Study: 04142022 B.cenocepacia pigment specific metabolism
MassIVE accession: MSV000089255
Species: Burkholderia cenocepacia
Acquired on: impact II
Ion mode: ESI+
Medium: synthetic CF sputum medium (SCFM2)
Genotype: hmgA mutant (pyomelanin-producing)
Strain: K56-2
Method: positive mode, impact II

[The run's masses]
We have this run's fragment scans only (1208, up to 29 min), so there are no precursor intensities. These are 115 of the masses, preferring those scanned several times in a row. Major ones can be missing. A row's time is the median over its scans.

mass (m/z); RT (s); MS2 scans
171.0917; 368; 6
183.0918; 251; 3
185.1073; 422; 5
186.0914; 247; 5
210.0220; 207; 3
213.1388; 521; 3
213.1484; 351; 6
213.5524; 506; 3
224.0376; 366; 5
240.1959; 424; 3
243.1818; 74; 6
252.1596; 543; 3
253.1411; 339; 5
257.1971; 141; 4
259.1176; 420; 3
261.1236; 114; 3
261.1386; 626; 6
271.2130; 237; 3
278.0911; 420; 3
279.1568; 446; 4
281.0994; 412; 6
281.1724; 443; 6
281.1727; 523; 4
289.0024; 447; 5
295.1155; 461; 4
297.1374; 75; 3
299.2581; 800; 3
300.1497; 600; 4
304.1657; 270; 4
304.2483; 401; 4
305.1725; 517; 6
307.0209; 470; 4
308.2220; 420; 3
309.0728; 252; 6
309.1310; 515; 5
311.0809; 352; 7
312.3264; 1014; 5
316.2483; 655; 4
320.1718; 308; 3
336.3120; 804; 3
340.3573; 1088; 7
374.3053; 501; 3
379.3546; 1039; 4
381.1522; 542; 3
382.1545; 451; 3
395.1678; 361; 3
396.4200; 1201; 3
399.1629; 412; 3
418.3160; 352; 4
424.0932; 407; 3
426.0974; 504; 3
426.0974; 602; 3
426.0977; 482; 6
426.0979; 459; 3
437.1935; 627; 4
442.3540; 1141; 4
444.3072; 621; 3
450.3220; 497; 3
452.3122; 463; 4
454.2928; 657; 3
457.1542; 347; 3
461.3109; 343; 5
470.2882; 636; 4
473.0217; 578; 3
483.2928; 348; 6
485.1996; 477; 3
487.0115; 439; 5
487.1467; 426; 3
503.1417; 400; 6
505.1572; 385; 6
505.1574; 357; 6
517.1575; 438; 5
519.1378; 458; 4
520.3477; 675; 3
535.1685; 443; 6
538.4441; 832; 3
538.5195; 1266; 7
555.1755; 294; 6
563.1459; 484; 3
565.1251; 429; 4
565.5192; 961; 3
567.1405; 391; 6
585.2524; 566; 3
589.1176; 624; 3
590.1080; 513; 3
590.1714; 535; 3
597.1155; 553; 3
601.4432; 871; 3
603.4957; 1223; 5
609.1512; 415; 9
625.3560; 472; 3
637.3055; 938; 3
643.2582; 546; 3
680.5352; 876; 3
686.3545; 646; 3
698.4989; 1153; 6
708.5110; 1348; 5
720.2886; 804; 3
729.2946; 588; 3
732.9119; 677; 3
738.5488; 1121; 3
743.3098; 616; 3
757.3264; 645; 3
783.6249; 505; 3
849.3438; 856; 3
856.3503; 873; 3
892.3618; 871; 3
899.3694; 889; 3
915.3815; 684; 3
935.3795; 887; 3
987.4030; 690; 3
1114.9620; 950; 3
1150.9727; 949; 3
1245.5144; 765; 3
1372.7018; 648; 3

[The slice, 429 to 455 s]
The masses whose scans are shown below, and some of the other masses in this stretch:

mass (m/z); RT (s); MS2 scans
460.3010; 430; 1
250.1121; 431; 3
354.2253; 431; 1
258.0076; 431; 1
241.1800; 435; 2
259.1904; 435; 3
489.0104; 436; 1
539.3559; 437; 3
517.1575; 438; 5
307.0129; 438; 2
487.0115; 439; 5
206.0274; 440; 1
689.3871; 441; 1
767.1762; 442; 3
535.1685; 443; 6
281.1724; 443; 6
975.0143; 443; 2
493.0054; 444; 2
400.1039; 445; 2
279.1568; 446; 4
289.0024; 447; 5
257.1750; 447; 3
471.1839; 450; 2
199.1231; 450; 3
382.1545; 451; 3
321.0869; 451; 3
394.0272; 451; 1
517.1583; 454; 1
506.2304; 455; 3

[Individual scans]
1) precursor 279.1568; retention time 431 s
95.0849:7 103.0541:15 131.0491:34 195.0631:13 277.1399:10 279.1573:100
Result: Tentative composition C14H24NaO4+. Confidence 0.59.
Peak assignments:
- m/z 279.1573 C14H24NaO4+ (precursor)
- m/z 195.0631 C8H12NaO4+ (C6H12 lost)
- m/z 131.0491 C9H7O+
- m/z 103.0541 C8H7+
- m/z 95.0849 C7H11+

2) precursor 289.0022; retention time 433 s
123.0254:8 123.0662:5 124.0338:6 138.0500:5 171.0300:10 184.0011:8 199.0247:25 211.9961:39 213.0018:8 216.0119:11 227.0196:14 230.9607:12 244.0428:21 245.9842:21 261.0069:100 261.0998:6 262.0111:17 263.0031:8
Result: Ion C11H13O3S3+, likely [M+H]+ of C11H12O3S3; structure open. Confidence 0.83.
Peak assignments:
- m/z 261.0069 C10H13O2S3+ (CO lost)
- m/z 245.9842 C9H10O2S3+•
- m/z 230.9607 C8H7O2S3+ (C3H6O lost)
- m/z 227.0196 C10H11O2S2+ (CH2OS lost)
- m/z 211.9961 C9H8O2S2+•
- m/z 199.0247 C9H11OS2+ (C2H2O2S lost)
- m/z 171.0300 C8H11S2+
- m/z 123.0254 C7H7S+
Candidates for C11H14O4S3 [M+H-H2O]+, with the chance of each:
- CSc1c(O)c(SC)c(SC)c(O)c1CC(=O)O, p=11%
- other, p=89%

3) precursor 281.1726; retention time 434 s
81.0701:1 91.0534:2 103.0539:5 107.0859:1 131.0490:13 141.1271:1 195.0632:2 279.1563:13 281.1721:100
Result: Tentative composition C14H26NaO4+.

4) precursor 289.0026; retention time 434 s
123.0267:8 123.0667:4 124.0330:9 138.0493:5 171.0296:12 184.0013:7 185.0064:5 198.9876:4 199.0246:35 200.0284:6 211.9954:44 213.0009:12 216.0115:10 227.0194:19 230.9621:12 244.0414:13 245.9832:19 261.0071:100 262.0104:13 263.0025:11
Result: Ion C11H13O3S3+, likely [M+H]+ of C11H12O3S3; structure open. Confidence 0.84.
Peak assignments:
- m/z 261.0071 C10H13O2S3+ (CO lost)
- m/z 245.9832 C9H10O2S3+•
- m/z 227.0194 C10H11O2S2+ (CH2OS lost)
- m/z 211.9954 C9H8O2S2+•
- m/z 199.0246 C9H11OS2+ (C2H2O2S lost)
- m/z 198.9876 C8H7O2S2+ (C3H6OS lost)
- m/z 171.0296 C8H11S2+
- m/z 123.0267 C7H7S+
Candidates for C11H14O4S3 [M+H-H2O]+, with the chance of each:
- CSc1c(O)c(SC)c(SC)c(O)c1CC(=O)O, p=11%
- other, p=89%

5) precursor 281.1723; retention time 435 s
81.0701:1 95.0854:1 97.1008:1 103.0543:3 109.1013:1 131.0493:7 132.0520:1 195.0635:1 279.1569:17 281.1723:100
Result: Ion C14H26NaO4+, likely [M+Na]+ of C14H26O4; structure open.

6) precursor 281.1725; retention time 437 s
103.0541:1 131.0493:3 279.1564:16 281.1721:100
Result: Ion C14H26NaO4+, likely [M+Na]+ of C14H26O4; structure open.

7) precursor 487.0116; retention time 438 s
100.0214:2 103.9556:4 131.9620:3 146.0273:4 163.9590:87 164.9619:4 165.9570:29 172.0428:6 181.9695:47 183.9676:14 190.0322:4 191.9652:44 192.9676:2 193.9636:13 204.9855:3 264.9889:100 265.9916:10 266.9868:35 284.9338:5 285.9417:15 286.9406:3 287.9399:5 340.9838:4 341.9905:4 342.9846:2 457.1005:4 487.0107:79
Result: Likely inorganic or metal-containing ion. Confidence 0.80.

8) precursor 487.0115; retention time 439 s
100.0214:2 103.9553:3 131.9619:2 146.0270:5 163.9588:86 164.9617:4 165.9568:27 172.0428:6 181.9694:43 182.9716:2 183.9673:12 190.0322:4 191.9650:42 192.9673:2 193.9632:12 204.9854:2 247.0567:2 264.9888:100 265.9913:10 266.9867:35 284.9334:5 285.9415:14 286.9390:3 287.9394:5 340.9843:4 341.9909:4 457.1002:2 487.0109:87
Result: Likely inorganic or metal-containing ion. Confidence 0.80.

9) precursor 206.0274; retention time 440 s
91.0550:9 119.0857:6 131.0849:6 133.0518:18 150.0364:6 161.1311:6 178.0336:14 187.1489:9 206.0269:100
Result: Tentative composition C10H8NO2S+. The call may need more than this one scan.

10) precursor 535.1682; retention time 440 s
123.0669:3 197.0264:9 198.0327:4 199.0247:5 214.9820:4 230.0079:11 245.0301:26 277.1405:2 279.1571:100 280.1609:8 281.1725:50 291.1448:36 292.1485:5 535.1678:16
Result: Tentative composition C24H31N4O6S2+. This ion alone may not settle the call. Confidence 0.74.
Peak assignments:
- m/z 535.1678 C24H31N4O6S2+ (precursor)
- m/z 279.1571 C14H21N3O3+•
- m/z 197.0264 C9H9O3S+

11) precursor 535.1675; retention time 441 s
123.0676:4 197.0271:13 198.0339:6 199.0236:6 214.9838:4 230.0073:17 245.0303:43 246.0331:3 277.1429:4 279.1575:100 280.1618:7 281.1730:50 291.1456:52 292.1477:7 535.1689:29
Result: Tentative composition C24H31N4O6S2+. This ion alone may not settle the call. Confidence 0.73.
Peak assignments:
- m/z 535.1689 C24H31N4O6S2+ (precursor)
- m/z 291.1456 C14H19N4O3+
- m/z 281.1730 C14H23N3O3+•
- m/z 279.1575 C14H21N3O3+•
- m/z 277.1429 C16H21O4+
- m/z 214.9838 C8H7O3S2+
- m/z 197.0271 C9H9O3S+

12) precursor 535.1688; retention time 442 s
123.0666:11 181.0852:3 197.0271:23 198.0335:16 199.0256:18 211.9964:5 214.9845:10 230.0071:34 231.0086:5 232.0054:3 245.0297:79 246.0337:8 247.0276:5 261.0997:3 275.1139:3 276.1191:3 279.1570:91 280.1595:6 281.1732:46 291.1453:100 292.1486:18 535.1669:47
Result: Tentative composition C24H31N4O6S2+. This ion alone may not settle the call. Confidence 0.69.
Peak assignments:
- m/z 535.1669 C24H31N4O6S2+ (precursor)
- m/z 281.1732 C14H23N3O3+•
- m/z 279.1570 C14H21N3O3+•
- m/z 211.9964 C3H6N3O6S+
- m/z 197.0271 C9H9O3S+
- m/z 123.0666 C5H7N4+

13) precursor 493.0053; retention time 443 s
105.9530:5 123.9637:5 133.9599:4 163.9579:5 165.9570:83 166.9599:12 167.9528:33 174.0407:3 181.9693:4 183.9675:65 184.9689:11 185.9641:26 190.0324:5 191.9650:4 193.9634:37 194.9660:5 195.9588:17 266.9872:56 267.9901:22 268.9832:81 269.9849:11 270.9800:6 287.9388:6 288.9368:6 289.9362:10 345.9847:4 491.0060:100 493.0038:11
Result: Likely inorganic or metal-containing ion. Confidence 0.80.

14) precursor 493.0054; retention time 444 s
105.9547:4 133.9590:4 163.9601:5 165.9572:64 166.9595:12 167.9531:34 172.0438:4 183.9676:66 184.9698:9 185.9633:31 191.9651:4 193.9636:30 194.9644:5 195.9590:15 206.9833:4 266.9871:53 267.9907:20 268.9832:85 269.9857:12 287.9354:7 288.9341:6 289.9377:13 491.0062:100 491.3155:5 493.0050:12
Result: Likely inorganic or metal-containing ion. Confidence 0.80.

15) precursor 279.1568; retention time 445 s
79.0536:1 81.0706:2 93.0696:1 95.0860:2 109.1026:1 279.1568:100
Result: Tentative composition C14H24NaO4+. This scan alone may not settle the call. Confidence 0.86.
Peak assignments:
- m/z 279.1568 C14H24NaO4+ (precursor)
- m/z 95.0860 C7H11+
- m/z 93.0696 C7H9+
- m/z 81.0706 C6H9+
- m/z 79.0536 C6H7+
Candidates for C14H24O4 [M+Na]+, with the chance of each:
- CC=C(C)CC(C)C1OC(=O)C(C)(O)C(O)C1C, p=10%
- CC(=O)OC1CC(C(C)C)C(OC(C)=O)CC1C, p=4%
- [2-(1-acetyloxypentyl)cyclopentyl] acetate, CCCCC(OC(C)=O)C1CCCC1OC(C)=O, p=3%
- other, p=83%

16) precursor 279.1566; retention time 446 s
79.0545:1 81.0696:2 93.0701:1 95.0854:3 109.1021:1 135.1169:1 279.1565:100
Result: Ion C14H24NaO4+, likely [M+Na]+ of C14H24O4; structure open. Confidence 0.83.
Peak assignments:
- m/z 279.1565 C14H24NaO4+ (precursor)
- m/z 135.1169 C10H15+
- m/z 109.1021 C8H13+
- m/z 95.0854 C7H11+
- m/z 93.0701 C7H9+
- m/z 81.0696 C6H9+
- m/z 79.0545 C6H7+

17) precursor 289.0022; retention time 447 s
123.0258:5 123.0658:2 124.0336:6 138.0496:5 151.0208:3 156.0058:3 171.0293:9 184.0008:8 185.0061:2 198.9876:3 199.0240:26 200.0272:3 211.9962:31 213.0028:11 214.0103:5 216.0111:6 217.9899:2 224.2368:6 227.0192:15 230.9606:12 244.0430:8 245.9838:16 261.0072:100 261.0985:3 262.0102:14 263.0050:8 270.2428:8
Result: Ion C11H13O3S3+, likely [M+H]+ of C11H12O3S3; structure open. Confidence 0.83.
Peak assignments:
- m/z 261.0072 C10H13O2S3+ (CO lost)
- m/z 245.9838 C9H10O2S3+•
- m/z 230.9606 C8H7O2S3+ (C3H6O lost)
- m/z 227.0192 C10H11O2S2+ (CH2OS lost)
- m/z 213.0028 C9H9O2S2+ (C2H4OS lost)
- m/z 211.9962 C9H8O2S2+•
- m/z 199.0240 C9H11OS2+ (C2H2O2S lost)
- m/z 171.0293 C8H11S2+
- m/z 123.0258 C7H7S+
Candidates for C11H14O4S3 [M+H-H2O]+, with the chance of each:
- CSc1c(O)c(SC)c(SC)c(O)c1CC(=O)O, p=11%
- other, p=89%

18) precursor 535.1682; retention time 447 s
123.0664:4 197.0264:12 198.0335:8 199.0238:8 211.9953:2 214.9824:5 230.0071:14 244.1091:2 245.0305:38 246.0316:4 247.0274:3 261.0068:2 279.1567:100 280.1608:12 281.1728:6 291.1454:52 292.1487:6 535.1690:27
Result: Tentative formulas, best first: C24H31N4O6S2+, score 0.13.

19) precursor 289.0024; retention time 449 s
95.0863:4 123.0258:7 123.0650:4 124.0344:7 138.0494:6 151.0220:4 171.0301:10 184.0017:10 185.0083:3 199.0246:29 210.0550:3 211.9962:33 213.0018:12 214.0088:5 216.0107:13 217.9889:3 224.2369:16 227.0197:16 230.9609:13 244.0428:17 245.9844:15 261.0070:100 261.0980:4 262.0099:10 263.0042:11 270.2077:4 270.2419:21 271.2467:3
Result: Ion C11H13O3S3+, likely [M+H]+ of C11H12O3S3; structure open. Confidence 0.81.
Peak assignments:
- m/z 261.0070 C10H13O2S3+ (CO lost)
- m/z 245.9844 C9H10O2S3+•
- m/z 230.9609 C8H7O2S3+ (C3H6O lost)
- m/z 227.0197 C10H11O2S2+ (CH2OS lost)
- m/z 211.9962 C9H8O2S2+•
- m/z 199.0246 C9H11OS2+ (C2H2O2S lost)
- m/z 171.0301 C8H11S2+
- m/z 123.0258 C7H7S+
- m/z 95.0863 C7H11+
Candidates for C11H14O4S3 [M+H-H2O]+, with the chance of each:
- CSc1c(O)c(SC)c(SC)c(O)c1CC(=O)O, p=11%
- other, p=89%

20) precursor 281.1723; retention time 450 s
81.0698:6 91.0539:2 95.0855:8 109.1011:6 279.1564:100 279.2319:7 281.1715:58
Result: Ion C14H26NaO4+, likely [M+Na]+ of C14H26O4; structure open.

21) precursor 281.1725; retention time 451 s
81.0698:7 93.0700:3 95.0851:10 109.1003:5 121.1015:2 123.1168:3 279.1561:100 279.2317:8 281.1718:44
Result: Ion C14H26NaO4+, likely [M+Na]+ of C14H26O4; structure open.

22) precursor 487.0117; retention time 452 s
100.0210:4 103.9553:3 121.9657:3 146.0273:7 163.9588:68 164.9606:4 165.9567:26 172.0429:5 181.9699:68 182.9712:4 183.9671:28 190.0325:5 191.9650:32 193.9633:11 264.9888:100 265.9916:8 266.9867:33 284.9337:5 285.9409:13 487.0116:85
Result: Likely inorganic or metal-containing ion. Confidence 0.80.

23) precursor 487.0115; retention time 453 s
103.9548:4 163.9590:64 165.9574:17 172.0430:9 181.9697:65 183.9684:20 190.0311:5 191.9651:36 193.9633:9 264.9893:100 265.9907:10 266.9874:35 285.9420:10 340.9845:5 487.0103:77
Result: Likely inorganic or metal-containing ion. Confidence 0.80.

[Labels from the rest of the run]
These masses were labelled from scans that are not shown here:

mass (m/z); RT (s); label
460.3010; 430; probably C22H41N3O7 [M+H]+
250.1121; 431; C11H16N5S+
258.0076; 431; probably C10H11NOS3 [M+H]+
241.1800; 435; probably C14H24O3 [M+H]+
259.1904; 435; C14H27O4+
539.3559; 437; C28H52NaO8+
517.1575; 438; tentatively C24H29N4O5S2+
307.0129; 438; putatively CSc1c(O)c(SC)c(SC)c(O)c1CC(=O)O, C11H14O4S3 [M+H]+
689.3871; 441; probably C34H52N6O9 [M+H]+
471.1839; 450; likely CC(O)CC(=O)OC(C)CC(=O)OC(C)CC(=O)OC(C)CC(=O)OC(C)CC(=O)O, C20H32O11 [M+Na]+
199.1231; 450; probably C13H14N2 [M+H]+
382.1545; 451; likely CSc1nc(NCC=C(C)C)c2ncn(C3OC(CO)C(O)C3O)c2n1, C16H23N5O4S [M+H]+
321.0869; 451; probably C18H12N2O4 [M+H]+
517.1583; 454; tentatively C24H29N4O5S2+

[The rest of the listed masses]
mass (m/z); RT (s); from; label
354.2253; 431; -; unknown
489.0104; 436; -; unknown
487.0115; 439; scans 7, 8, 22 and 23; probably an inorganic or metal-containing ion
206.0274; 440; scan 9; tentatively C10H8NO2S+
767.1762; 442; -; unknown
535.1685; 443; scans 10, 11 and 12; tentatively C24H31N4O6S2+
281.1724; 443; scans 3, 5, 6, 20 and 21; probably C14H26O4 [M+Na]+
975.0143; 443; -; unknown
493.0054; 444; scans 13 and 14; probably an inorganic or metal-containing ion
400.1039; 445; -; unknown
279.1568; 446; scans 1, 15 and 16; probably C14H24O4 [M+Na]+
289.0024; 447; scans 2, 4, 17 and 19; probably C11H12O3S3 [M+H]+
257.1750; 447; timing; probably [M+H]+ of the molecule that gives 279.1568 (C14H24O4)
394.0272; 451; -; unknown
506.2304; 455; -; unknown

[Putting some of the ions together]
- At 446 s, 2 masses probably come from one molecule, C14H24O4: 279.1568 [M+Na]+ and 257.1750 [M+H]+.